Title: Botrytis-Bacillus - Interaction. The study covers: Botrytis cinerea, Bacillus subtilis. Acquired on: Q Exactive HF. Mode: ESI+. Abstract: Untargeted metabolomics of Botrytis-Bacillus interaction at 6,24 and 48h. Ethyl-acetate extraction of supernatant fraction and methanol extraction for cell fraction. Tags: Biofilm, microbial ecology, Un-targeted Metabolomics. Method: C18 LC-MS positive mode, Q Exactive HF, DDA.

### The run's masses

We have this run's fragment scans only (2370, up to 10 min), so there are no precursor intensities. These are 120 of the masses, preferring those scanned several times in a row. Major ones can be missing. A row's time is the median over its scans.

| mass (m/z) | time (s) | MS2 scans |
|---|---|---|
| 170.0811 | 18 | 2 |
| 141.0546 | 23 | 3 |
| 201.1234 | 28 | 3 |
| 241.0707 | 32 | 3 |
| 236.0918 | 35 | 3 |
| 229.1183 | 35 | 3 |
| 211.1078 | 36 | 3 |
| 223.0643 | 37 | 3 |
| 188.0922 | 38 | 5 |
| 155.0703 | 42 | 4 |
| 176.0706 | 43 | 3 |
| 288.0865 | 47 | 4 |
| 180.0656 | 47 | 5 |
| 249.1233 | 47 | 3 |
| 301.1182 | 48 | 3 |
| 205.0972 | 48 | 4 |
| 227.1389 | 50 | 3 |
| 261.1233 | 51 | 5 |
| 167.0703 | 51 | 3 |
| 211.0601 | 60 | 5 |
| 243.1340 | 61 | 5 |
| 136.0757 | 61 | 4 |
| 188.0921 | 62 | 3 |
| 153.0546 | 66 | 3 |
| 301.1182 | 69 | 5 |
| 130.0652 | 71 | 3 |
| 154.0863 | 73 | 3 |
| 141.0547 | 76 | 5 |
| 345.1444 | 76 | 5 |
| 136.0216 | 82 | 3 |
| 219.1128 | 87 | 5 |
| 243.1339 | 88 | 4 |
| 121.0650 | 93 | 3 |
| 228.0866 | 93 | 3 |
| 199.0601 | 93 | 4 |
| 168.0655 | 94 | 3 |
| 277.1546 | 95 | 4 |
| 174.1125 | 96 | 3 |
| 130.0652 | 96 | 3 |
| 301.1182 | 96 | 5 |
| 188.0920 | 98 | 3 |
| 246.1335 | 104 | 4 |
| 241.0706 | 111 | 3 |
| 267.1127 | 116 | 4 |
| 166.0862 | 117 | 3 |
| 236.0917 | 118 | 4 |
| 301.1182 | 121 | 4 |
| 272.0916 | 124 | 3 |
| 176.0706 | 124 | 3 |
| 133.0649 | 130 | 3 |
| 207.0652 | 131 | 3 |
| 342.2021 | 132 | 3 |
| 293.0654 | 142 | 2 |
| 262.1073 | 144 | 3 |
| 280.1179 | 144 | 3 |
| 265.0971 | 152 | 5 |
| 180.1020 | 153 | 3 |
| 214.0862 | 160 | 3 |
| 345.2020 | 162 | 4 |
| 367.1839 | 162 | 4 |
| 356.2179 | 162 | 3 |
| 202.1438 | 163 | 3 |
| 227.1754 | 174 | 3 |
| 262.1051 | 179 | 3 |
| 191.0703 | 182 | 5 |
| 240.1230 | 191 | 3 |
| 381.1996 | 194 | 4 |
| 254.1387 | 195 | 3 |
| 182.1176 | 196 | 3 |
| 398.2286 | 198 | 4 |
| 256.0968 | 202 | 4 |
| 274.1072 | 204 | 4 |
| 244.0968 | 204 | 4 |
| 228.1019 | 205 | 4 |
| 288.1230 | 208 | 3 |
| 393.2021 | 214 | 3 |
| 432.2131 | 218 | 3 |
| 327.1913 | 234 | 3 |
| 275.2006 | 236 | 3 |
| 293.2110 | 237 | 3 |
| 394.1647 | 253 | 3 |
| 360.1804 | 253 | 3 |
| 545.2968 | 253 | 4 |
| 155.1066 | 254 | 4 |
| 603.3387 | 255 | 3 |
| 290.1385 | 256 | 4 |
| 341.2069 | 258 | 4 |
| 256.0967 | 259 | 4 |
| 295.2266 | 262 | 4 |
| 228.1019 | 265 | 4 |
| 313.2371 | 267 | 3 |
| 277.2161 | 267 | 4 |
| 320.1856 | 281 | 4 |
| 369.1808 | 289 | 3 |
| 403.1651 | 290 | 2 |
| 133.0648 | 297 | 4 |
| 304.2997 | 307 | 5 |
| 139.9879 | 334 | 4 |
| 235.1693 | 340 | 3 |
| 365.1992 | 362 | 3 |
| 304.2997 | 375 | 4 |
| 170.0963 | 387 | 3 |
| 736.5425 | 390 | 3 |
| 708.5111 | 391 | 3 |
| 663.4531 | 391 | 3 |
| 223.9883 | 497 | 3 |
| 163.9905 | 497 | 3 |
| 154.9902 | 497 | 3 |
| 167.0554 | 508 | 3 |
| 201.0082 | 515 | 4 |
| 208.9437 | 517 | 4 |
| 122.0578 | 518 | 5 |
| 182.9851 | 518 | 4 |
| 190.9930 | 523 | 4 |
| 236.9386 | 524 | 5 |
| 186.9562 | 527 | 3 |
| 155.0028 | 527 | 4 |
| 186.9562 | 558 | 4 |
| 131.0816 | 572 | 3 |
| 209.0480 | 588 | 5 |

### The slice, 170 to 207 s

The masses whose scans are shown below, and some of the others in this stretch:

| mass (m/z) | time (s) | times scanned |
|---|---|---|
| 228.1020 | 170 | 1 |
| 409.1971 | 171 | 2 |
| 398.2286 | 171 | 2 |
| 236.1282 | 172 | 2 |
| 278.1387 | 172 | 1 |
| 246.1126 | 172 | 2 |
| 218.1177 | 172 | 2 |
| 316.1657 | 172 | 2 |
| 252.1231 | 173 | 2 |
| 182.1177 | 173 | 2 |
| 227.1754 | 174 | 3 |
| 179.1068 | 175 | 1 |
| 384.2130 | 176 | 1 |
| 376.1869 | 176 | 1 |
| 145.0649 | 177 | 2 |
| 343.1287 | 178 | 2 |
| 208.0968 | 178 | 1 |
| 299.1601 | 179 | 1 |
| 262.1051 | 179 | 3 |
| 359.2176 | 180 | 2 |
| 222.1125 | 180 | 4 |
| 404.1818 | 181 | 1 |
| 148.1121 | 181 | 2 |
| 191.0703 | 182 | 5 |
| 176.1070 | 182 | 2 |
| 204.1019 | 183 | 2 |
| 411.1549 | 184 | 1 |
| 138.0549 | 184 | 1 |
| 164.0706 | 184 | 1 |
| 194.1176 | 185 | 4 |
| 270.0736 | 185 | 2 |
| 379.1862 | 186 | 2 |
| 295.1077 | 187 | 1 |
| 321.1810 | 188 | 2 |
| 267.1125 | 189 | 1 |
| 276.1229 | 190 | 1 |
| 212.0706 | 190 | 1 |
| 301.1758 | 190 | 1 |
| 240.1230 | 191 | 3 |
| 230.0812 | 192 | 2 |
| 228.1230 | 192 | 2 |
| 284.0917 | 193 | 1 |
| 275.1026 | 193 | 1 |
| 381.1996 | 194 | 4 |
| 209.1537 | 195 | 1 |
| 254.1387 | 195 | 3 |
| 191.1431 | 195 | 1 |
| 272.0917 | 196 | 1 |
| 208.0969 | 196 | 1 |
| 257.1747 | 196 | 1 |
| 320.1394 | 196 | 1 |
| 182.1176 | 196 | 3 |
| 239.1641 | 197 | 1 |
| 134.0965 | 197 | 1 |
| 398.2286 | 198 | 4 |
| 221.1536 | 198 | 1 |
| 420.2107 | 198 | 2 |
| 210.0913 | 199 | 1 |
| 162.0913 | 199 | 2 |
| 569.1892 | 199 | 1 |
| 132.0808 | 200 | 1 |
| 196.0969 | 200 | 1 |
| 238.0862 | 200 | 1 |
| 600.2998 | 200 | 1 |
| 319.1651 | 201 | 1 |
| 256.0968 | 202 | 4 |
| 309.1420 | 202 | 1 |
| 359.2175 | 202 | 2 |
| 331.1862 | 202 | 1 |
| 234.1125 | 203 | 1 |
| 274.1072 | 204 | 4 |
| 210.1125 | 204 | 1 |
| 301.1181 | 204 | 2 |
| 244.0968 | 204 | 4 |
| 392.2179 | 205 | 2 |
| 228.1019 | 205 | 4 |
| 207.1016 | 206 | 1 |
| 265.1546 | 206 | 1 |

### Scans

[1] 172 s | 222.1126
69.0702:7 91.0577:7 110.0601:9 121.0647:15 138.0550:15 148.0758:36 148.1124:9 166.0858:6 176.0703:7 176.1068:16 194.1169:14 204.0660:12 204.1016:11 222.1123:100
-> Ion formula C12H16NO3+; adduct and structure open.
Annotated peaks: 69.0702 = C5H9+; 110.0601 = C6H8NO+; 121.0647 = C8H9O+; 138.0550 = C7H8NO2+; 148.0758 = C9H10NO+; 148.1124 = C10H14N+; 166.0858 = C9H12NO2+; 176.0703 = C10H10NO2+; 176.1068 = C11H14NO+; 204.1016 = C12H14NO2+; 222.1123 = C12H16NO3+ (precursor)

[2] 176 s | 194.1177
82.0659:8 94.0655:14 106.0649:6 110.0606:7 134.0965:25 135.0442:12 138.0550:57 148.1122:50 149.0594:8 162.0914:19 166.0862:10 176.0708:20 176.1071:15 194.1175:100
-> Ion formula C11H16NO2+; adduct and structure open. A better scan would help confirm this.
Annotated peaks: 82.0659 = C5H8N+; 94.0655 = C6H8N+; 106.0649 = C7H8N+; 110.0606 = C6H8NO+; 134.0965 = C9H12N+; 135.0442 = C8H7O2+; 138.0550 = C7H8NO2+; 148.1122 = C10H14N+; 149.0594 = C9H9O2+; 162.0914 = C10H12NO+; 166.0862 = C9H12NO2+; 176.1071 = C11H14NO+; 194.1175 = C11H16NO2+ (precursor)

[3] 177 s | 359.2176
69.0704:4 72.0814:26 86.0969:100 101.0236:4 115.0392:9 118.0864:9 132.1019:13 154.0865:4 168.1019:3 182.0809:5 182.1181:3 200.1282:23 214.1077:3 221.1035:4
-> Ion C17H31N2O6+, likely [M+H]+ of C17H30N2O6; structure open.
Chance of each structure for C17H30N2O6 [M+H]+: CCC(C)C(NC(=O)C(NC(=O)CCCC(=O)O)C(C)CC)C(=O)O (in silico) 0.12; something else 0.88
Annotated peaks: 72.0814 = C4H10N+; 86.0969 = C5H12N+; 101.0236 = C4H5O3+; 115.0392 = C5H7O3+; 118.0864 = C5H12NO2+; 132.1019 = C6H14NO2+; 154.0865 = C8H12NO2+; 182.0809 = C9H12NO3+; 200.1282 = C10H18NO3+

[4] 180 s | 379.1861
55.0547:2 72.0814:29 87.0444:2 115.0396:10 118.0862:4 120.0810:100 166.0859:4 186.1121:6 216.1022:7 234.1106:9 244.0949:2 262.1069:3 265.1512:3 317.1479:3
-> Ion C19H27N2O6+, likely [M+H]+ of C19H26N2O6; structure open.
Chance of each structure for C19H26N2O6 [M+H]+: CC(C)C(NC(=O)C(Cc1ccccc1)NC(=O)CCCC(=O)O)C(=O)O (in silico) 0.12; something else 0.88
Annotated peaks: 72.0814 = C4H10N+; 115.0396 = C5H7O3+; 118.0862 = C5H12NO2+; 120.0810 = C8H10N+; 166.0859 = C9H12NO2+; 186.1121 = C9H16NO3+; 216.1022 = C13H14NO2+

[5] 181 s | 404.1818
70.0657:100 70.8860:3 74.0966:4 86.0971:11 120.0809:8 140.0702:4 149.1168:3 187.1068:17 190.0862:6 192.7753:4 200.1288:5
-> Ion formula probably C20H26N3O6+. Another ion of the same compound would help confirm this.
Annotated peaks: 70.0657 = C4H8N+; 86.0971 = C5H12N+; 120.0809 = C8H10N+; 140.0702 = C7H10NO2+; 190.0862 = C11H12NO2+; 200.1288 = C10H18NO3+

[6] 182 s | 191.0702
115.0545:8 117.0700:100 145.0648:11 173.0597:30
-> Ion formula C11H11O3+; adduct and structure open.
Annotated peaks: 115.0545 = C9H7+; 117.0700 = C9H9+; 145.0648 = C10H9O+; 173.0597 = C11H9O2+

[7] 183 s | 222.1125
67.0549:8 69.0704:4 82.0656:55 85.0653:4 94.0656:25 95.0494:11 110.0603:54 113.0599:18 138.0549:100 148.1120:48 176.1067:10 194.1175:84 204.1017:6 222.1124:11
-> Ion C12H16NO3+, likely [M+H]+ of C12H15NO3; structure open.
Chance of each structure for C12H15NO3 [M+H]+: CCC(C)C1C(=O)OCc2ccc(C=O)n21 0.30; Cc1ccc(C=O)n1C1C(=O)OC(C)C1C (in silico) 0.03; something else 0.67
Annotated peaks: 67.0549 = C5H7+; 82.0656 = C5H8N+; 85.0653 = C5H9O+; 94.0656 = C6H8N+; 95.0494 = C6H7O+; 110.0603 = C6H8NO+; 113.0599 = C6H9O2+; 138.0549 = C7H8NO2+; 148.1120 = C10H14N+; 176.1067 = C11H14NO+; 194.1175 = C11H16NO2+; 204.1017 = C12H14NO2+; 222.1124 = C12H16NO3+ (precursor)

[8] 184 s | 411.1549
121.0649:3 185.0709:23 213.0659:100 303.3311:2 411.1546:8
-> Formula candidates: C22H23N2O6+, score 0.77. Top candidate: [M+H]+ of C22H22N2O6. Assuming C22H23N2O6+: peaks explained: 213.0659 C12H9N2O2+, 185.0709 C11H9N2O+. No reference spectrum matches.

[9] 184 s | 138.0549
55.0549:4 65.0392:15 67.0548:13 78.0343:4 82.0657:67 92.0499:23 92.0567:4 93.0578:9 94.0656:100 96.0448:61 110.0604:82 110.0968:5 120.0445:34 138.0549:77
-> Ion formula C7H8NO2+; adduct and structure open. Class: Pyridines and derivatives.
Annotated peaks: 55.0549 = C4H7+; 65.0392 = C5H5+; 67.0548 = C5H7+; 82.0657 = C5H8N+; 92.0499 = C6H6N+; 94.0656 = C6H8N+; 96.0448 = C5H6NO+; 110.0604 = C6H8NO+; 120.0445 = C7H6NO+; 138.0549 = C7H8NO2+ (precursor)

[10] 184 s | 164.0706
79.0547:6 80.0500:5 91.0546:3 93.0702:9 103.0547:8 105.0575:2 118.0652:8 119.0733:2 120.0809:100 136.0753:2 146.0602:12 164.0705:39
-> Ion C9H10NO2+, likely [M+H]+ of C9H9NO2; structure open.
Annotated peaks: 79.0547 = C6H7+; 80.0500 = C5H6N+; 93.0702 = C7H9+; 103.0547 = C8H7+; 118.0652 = C8H8N+; 120.0809 = C8H10N+; 146.0602 = C9H8NO+; 164.0705 = C9H10NO2+ (precursor)

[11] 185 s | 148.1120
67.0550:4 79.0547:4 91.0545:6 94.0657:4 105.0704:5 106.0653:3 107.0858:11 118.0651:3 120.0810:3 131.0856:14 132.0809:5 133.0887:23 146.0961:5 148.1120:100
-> Ion formula C10H14N+; adduct and structure open.
Annotated peaks: 67.0550 = C5H7+; 79.0547 = C6H7+; 91.0545 = C7H7+; 94.0657 = C6H8N+; 105.0704 = C8H9+; 106.0653 = C7H8N+; 107.0858 = C8H11+; 118.0651 = C8H8N+; 120.0810 = C8H10N+; 131.0856 = C10H11+; 132.0809 = C9H10N+; 148.1120 = C10H14N+ (precursor)

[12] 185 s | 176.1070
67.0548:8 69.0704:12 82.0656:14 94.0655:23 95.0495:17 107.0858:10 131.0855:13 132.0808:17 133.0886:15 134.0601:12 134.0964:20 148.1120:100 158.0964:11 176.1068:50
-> Ion formula C11H14NO+; adduct and structure open.
Annotated peaks: 67.0548 = C5H7+; 69.0704 = C5H9+; 82.0656 = C5H8N+; 94.0655 = C6H8N+; 95.0495 = C6H7O+; 107.0858 = C8H11+; 131.0855 = C10H11+; 132.0808 = C9H10N+; 134.0601 = C8H8NO+; 134.0964 = C9H12N+; 148.1120 = C10H14N+; 158.0964 = C11H12N+; 176.1068 = C11H14NO+ (precursor)

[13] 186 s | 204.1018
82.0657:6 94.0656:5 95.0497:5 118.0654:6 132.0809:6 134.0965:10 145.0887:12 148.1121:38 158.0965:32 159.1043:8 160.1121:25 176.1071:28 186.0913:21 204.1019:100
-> Ion formula C12H14NO2+; adduct and structure open.
Annotated peaks: 82.0657 = C5H8N+; 94.0656 = C6H8N+; 95.0497 = C6H7O+; 118.0654 = C8H8N+; 132.0809 = C9H10N+; 134.0965 = C9H12N+; 145.0887 = C10H11N+•; 148.1121 = C10H14N+; 158.0965 = C11H12N+; 159.1043 = C11H13N+•; 160.1121 = C11H14N+; 176.1071 = C11H14NO+; 186.0913 = C12H12NO+; 204.1019 = C12H14NO2+ (precursor)

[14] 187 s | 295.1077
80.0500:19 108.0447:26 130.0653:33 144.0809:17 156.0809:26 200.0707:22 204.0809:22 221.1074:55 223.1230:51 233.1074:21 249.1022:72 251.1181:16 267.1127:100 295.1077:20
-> Ion C17H15N2O3+, likely [M+H]+ of C17H14N2O3; structure open.
Chance of each structure for C17H14N2O3 [M+H]+: O=Cc1ccc2n1C(Cc1c[nH]c3ccccc13)C(=O)OC2 0.10; O=Cc1ccc2n1C(C(=O)O)Cc1c([nH]c3ccccc13)C2 (in silico) 0.04; something else 0.86
Annotated peaks: 80.0500 = C5H6N+; 108.0447 = C6H6NO+; 130.0653 = C9H8N+; 144.0809 = C10H10N+; 156.0809 = C11H10N+; 200.0707 = C12H10NO2+; 204.0809 = C15H10N+; 221.1074 = C15H13N2+; 223.1230 = C15H15N2+; 233.1074 = C16H13N2+; 249.1022 = C16H13N2O+; 251.1181 = C16H15N2O+; 267.1127 = C16H15N2O2+; 295.1077 = C17H15N2O3+ (precursor)

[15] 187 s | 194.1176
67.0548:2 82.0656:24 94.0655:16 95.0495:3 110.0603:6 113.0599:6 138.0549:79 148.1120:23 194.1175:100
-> Ion formula C11H16NO2+; adduct and structure open. May be an in-source fragment.
Annotated peaks: 82.0656 = C5H8N+; 94.0655 = C6H8N+; 110.0603 = C6H8NO+; 113.0599 = C6H9O2+; 138.0549 = C7H8NO2+; 148.1120 = C10H14N+; 194.1175 = C11H16NO2+ (precursor)

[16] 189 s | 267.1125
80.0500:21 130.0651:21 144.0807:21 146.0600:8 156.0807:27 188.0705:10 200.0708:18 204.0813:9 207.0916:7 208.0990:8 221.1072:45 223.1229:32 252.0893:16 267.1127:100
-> Ion formula C16H15N2O2+; adduct and structure open.
Annotated peaks: 80.0500 = C5H6N+; 130.0651 = C9H8N+; 144.0807 = C10H10N+; 146.0600 = C9H8NO+; 156.0807 = C11H10N+; 188.0705 = C11H10NO2+; 200.0708 = C12H10NO2+; 204.0813 = C15H10N+; 207.0916 = C14H11N2+; 208.0990 = C14H12N2+•; 221.1072 = C15H13N2+; 223.1229 = C15H15N2+; 252.0893 = C15H12N2O2+•; 267.1127 = C16H15N2O2+ (precursor)

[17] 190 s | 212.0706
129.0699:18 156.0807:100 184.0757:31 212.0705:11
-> Precursor ion composition C13H10NO2+; no structure assigned.
Annotated peaks: 129.0699 = C10H9+; 156.0807 = C11H10N+; 184.0757 = C12H10NO+; 212.0705 = C13H10NO2+ (precursor)

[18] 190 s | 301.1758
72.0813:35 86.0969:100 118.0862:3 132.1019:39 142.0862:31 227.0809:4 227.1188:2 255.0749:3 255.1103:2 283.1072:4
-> Ion C14H25N2O5+, likely [M+H]+ of C14H24N2O5; structure open.
Chance of each structure for C14H24N2O5 [M+H]+: CC(=O)C(=O)NC(C(=O)NC(CC(C)C)C(=O)O)C(C)C (in silico) 0.08; CC(C)CC(NC(=O)C(CC(C)C)NC(=O)C=O)C(=O)O 0.04; something else 0.88
Annotated peaks: 72.0813 = C4H10N+; 86.0969 = C5H12N+; 132.1019 = C6H14NO2+; 142.0862 = C7H12NO2+

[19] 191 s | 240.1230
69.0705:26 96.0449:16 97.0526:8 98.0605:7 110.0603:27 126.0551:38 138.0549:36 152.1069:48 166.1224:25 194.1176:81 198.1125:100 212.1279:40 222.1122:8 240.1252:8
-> Ion C12H18NO4+, likely [M+H]+ of C12H17NO4; structure open. Class: Carboxylic acids and derivatives.
Annotated peaks: 69.0705 = C5H9+; 96.0449 = C5H6NO+; 98.0605 = C5H8NO+; 110.0603 = C6H8NO+; 126.0551 = C6H8NO2+; 138.0549 = C7H8NO2+; 152.1069 = C9H14NO+; 166.1224 = C10H16NO+; 194.1176 = C11H16NO2+; 198.1125 = C10H16NO3+; 212.1279 = C11H18NO3+; 222.1122 = C12H16NO3+; 240.1252 = C12H18NO4+ (precursor)

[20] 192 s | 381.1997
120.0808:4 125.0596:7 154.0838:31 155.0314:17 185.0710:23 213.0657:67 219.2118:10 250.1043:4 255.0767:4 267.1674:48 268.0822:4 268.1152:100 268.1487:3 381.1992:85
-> Ion C17H30N2NaO6+, likely [M+Na]+ of C17H30N2O6; structure open. A better scan would help confirm this.
Chance of each structure for C17H30N2O6 [M+Na]+: CC(C)CC(NC(=O)C(CC(C)C)NC(=O)CCCC(=O)O)C(=O)O (in silico) 0.13; something else 0.87
Annotated peaks: 120.0808 = C8H10N+; 125.0596 = C7H9O2+; 154.0838 = C6H13NNaO2+; 155.0314 = C5H8NaO4+; 185.0710 = C11H9N2O+; 219.2118 = C16H27+; 268.1152 = C11H19NNaO5+; 381.1992 = C17H30N2NaO6+ (precursor)

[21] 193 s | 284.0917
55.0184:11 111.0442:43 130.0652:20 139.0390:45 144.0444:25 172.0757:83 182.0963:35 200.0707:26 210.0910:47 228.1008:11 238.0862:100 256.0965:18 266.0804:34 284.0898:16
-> Ion C16H14NO4+, likely [M+H]+ of C16H13NO4; structure open. Class: Indoles and derivatives.
Annotated peaks: 55.0184 = C3H3O+; 111.0442 = C6H7O2+; 130.0652 = C9H8N+; 139.0390 = C7H7O3+; 144.0444 = C9H6NO+; 172.0757 = C11H10NO+; 182.0963 = C13H12N+; 200.0707 = C12H10NO2+; 210.0910 = C14H12NO+; 238.0862 = C15H12NO2+; 256.0965 = C15H14NO3+; 284.0898 = C16H14NO4+ (precursor)

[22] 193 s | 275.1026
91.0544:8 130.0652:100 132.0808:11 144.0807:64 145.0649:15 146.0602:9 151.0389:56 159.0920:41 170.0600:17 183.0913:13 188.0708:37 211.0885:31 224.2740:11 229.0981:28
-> Ion C14H15N2O4+, likely [M+H]+ of C14H14N2O4; structure open.
Annotated peaks: 91.0544 = C7H7+; 130.0652 = C9H8N+; 132.0808 = C9H10N+; 144.0807 = C10H10N+; 145.0649 = C10H9O+; 146.0602 = C9H8NO+; 151.0389 = C8H7O3+; 159.0920 = C10H11N2+; 170.0600 = C11H8NO+; 183.0913 = C12H11N2+; 188.0708 = C11H10NO2+; 229.0981 = C13H13N2O2+

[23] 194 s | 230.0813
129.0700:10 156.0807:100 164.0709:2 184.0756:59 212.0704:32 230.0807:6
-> Formula only (level 4): C13H11NO3, [M+H]+.
Annotated peaks: 129.0700 = C10H9+; 156.0807 = C11H10N+; 184.0756 = C12H10NO+; 212.0704 = C13H10NO2+; 230.0807 = C13H12NO3+ (precursor)

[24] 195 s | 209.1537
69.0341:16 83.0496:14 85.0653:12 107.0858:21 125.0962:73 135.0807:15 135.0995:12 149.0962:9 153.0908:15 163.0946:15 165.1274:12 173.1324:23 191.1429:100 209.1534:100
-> Ion formula C13H21O2+; adduct and structure open.
Chance of each structure for C13H20O2 [M+H]+: CC(=O)C=CC12OC1(C)CCCC2(C)C 0.19; Theaspirone, CC1=CC(=O)CC(C)(C)C12CCC(C)O2 0.03; something else 0.78
Annotated peaks: 69.0341 = C4H5O+; 83.0496 = C5H7O+; 85.0653 = C5H9O+; 107.0858 = C8H11+; 125.0962 = C8H13O+; 135.0807 = C9H11O+; 149.0962 = C10H13O+; 153.0908 = C9H13O2+; 165.1274 = C11H17O+; 173.1324 = C13H17+; 191.1429 = C13H19O+; 209.1534 = C13H21O2+ (precursor)

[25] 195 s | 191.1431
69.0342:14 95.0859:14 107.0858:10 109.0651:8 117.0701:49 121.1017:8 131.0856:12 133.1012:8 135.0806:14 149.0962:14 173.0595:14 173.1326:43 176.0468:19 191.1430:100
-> Ion formula C13H19O+; adduct and structure open.
Annotated peaks: 69.0342 = C4H5O+; 95.0859 = C7H11+; 107.0858 = C8H11+; 109.0651 = C7H9O+; 117.0701 = C9H9+; 121.1017 = C9H13+; 131.0856 = C10H11+; 133.1012 = C10H13+; 135.0806 = C9H11O+; 149.0962 = C10H13O+; 173.1326 = C13H17+; 191.1430 = C13H19O+ (precursor)

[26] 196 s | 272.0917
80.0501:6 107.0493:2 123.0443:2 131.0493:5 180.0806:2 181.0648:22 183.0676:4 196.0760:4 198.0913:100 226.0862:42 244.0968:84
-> Ion formula C15H14NO4+; adduct and structure open. Class: Carboxylic acids and derivatives.
Annotated peaks: 80.0501 = C5H6N+; 131.0493 = C9H7O+; 181.0648 = C13H9O+; 196.0760 = C13H10NO+; 198.0913 = C13H12NO+; 226.0862 = C14H12NO2+; 244.0968 = C14H14NO3+

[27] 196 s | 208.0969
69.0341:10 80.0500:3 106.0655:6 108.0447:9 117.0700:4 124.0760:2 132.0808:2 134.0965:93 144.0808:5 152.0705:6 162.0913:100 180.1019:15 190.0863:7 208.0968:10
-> Ion formula C11H14NO3+; adduct and structure open.
Annotated peaks: 69.0341 = C4H5O+; 106.0655 = C7H8N+; 108.0447 = C6H6NO+; 117.0700 = C9H9+; 134.0965 = C9H12N+; 144.0808 = C10H10N+; 152.0705 = C8H10NO2+; 162.0913 = C10H12NO+; 180.1019 = C10H14NO2+; 190.0863 = C11H12NO2+; 208.0968 = C11H14NO3+ (precursor)

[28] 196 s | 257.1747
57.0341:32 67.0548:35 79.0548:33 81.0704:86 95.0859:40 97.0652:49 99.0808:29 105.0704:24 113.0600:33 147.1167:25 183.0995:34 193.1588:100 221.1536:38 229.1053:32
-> Ion C14H25O4+, likely [M+H]+ of C14H24O4; structure open.
Annotated peaks: 57.0341 = C3H5O+; 67.0548 = C5H7+; 79.0548 = C6H7+; 81.0704 = C6H9+; 95.0859 = C7H11+; 97.0652 = C6H9O+; 99.0808 = C6H11O+; 105.0704 = C8H9+; 113.0600 = C6H9O2+; 147.1167 = C11H15+; 193.1588 = C13H21O+; 221.1536 = C14H21O2+

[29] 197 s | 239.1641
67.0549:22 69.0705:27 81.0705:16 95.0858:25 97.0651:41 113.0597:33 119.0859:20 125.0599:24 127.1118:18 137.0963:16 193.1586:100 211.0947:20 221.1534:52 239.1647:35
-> Comes out with scan 28, and the two masses fit one molecule, C14H24O4, as [M+H]+ there and [M+H-H2O]+ here. So this ion is probably C14H23O3+.
Annotated peaks: 67.0549 = C5H7+; 69.0705 = C5H9+; 81.0705 = C6H9+; 95.0858 = C7H11+; 97.0651 = C6H9O+; 113.0597 = C6H9O2+; 119.0859 = C9H11+; 125.0599 = C7H9O2+; 127.1118 = C8H15O+; 137.0963 = C9H13O+; 193.1586 = C13H21O+; 221.1534 = C14H21O2+; 239.1647 = C14H23O3+ (precursor)

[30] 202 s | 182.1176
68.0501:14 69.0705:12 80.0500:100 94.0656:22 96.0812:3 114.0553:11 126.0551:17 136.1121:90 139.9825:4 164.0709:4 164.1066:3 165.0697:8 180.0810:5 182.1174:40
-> Ion formula C10H16NO2+; adduct and structure open. May be an in-source fragment.
Annotated peaks: 68.0501 = C4H6N+; 69.0705 = C5H9+; 80.0500 = C5H6N+; 94.0656 = C6H8N+; 114.0553 = C5H8NO2+; 126.0551 = C6H8NO2+; 136.1121 = C9H14N+; 182.1174 = C10H16NO2+ (precursor)

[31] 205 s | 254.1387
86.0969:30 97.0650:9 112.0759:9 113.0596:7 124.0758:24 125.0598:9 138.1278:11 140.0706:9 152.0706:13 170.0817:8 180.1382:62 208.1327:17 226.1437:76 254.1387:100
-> Ion formula C13H20NO4+; adduct and structure open.
Annotated peaks: 86.0969 = C5H12N+; 97.0650 = C6H9O+; 112.0759 = C6H10NO+; 113.0596 = C6H9O2+; 124.0758 = C7H10NO+; 125.0598 = C7H9O2+; 138.1278 = C9H16N+; 140.0706 = C7H10NO2+; 152.0706 = C8H10NO2+; 170.0817 = C8H12NO3+; 180.1382 = C11H18NO+; 226.1437 = C12H20NO3+; 254.1387 = C13H20NO4+ (precursor)

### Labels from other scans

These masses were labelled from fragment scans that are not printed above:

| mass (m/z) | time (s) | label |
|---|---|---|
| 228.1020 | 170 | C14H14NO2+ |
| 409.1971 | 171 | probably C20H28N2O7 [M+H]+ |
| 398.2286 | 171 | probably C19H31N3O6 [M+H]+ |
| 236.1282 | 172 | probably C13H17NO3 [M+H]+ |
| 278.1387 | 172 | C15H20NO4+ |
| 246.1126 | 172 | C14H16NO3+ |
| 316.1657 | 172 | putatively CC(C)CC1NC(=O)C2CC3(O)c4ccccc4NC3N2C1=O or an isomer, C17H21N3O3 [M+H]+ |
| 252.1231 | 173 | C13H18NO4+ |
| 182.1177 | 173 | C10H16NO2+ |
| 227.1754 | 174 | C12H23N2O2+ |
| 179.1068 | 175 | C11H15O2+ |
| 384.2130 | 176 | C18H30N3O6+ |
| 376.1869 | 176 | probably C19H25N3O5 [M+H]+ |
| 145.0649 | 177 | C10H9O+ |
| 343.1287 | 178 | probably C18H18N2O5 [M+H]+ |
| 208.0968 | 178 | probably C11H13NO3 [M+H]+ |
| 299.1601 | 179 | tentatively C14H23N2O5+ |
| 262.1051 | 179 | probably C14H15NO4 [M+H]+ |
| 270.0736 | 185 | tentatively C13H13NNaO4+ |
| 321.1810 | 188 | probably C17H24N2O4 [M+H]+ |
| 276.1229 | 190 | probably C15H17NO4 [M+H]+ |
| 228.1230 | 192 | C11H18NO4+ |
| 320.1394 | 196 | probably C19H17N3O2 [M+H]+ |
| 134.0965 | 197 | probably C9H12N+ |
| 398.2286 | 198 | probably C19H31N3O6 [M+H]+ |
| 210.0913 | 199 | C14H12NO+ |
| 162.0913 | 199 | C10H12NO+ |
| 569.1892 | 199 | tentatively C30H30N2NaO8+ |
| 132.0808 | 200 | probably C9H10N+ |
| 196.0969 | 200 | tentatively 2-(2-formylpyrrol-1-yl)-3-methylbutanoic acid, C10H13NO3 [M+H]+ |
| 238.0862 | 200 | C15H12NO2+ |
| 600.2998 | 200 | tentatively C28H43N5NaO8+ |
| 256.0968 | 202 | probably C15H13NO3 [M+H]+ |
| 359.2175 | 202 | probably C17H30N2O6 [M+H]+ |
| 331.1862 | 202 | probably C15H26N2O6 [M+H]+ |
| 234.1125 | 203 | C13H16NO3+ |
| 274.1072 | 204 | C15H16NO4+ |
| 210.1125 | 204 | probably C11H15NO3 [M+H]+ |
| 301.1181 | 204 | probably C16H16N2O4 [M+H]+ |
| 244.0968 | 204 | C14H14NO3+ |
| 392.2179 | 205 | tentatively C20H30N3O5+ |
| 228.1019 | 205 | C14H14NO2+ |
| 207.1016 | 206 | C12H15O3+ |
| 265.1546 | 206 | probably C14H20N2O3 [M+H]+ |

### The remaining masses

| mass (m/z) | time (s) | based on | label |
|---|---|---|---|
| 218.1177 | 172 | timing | probably [M+H-H2O]+ of the molecule that gives 236.1282 (C13H17NO3) |
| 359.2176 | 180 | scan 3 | probably C17H30N2O6 [M+H]+ |
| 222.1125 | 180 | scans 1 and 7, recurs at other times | probably C12H15NO3 [M+H]+ (perhaps background, or a peak's tail) |
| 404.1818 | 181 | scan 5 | tentatively C20H26N3O6+ |
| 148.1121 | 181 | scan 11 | C10H14N+ |
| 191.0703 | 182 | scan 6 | C11H11O3+ |
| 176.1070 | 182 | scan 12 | C11H14NO+ |
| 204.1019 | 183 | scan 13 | C12H14NO2+ |
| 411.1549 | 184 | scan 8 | unassigned |
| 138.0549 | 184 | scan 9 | C7H8NO2+ |
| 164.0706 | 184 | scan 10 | probably C9H9NO2 [M+H]+ |
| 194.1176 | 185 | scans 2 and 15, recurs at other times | probably C11H16NO2+ (perhaps background, or a peak's tail) |
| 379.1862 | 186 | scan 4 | probably C19H26N2O6 [M+H]+ |
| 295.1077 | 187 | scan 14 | probably C17H14N2O3 [M+H]+ |
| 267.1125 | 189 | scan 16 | C16H15N2O2+ |
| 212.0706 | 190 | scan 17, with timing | probably [M+H-H2O]+ of the molecule that gives 230.0812 (C13H11NO3) |
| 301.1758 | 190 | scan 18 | probably C14H24N2O5 [M+H]+ |
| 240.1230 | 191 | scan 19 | probably C12H17NO4 [M+H]+ |
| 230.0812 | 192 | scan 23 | probably C13H11NO3 [M+H]+ |
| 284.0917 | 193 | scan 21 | probably C16H13NO4 [M+H]+ |
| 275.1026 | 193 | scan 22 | probably C14H14N2O4 [M+H]+ |
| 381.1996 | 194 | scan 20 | probably C17H30N2O6 [M+Na]+ |
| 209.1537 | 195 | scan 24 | C13H21O2+ |
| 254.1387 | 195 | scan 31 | C13H20NO4+ |
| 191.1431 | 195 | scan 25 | C13H19O+ |
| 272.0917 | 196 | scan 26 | C15H14NO4+ |
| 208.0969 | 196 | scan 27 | C11H14NO3+ |
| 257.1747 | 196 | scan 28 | probably C14H24O4 [M+H]+ |
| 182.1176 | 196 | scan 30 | C10H16NO2+ |
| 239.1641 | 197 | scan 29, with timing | probably [M+H-H2O]+ of the molecule that gives 257.1747 (C14H24O4) |
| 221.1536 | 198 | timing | probably [M+H-2H2O]+ of the molecule that gives 257.1747 (C14H24O4) |
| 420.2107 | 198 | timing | probably [M+Na]+ of the molecule that gives 398.2286 (C19H31N3O6) |
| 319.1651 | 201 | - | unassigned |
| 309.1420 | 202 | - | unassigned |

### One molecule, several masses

- At 172 s, 2 masses probably come from one molecule, C13H17NO3: 236.1282 [M+H]+ and 218.1177 [M+H-H2O]+.
- At 192 s, 2 masses probably come from one molecule, C13H11NO3: 230.0812 [M+H]+ and 212.0706 [M+H-H2O]+.
- At 196 s, 3 masses probably come from one molecule, C14H24O4: 257.1747 [M+H]+, 239.1641 [M+H-H2O]+ and 221.1536 [M+H-2H2O]+.
- At 198 s, 2 masses probably come from one molecule, C19H31N3O6: 398.2286 [M+H]+ and 420.2107 [M+Na]+.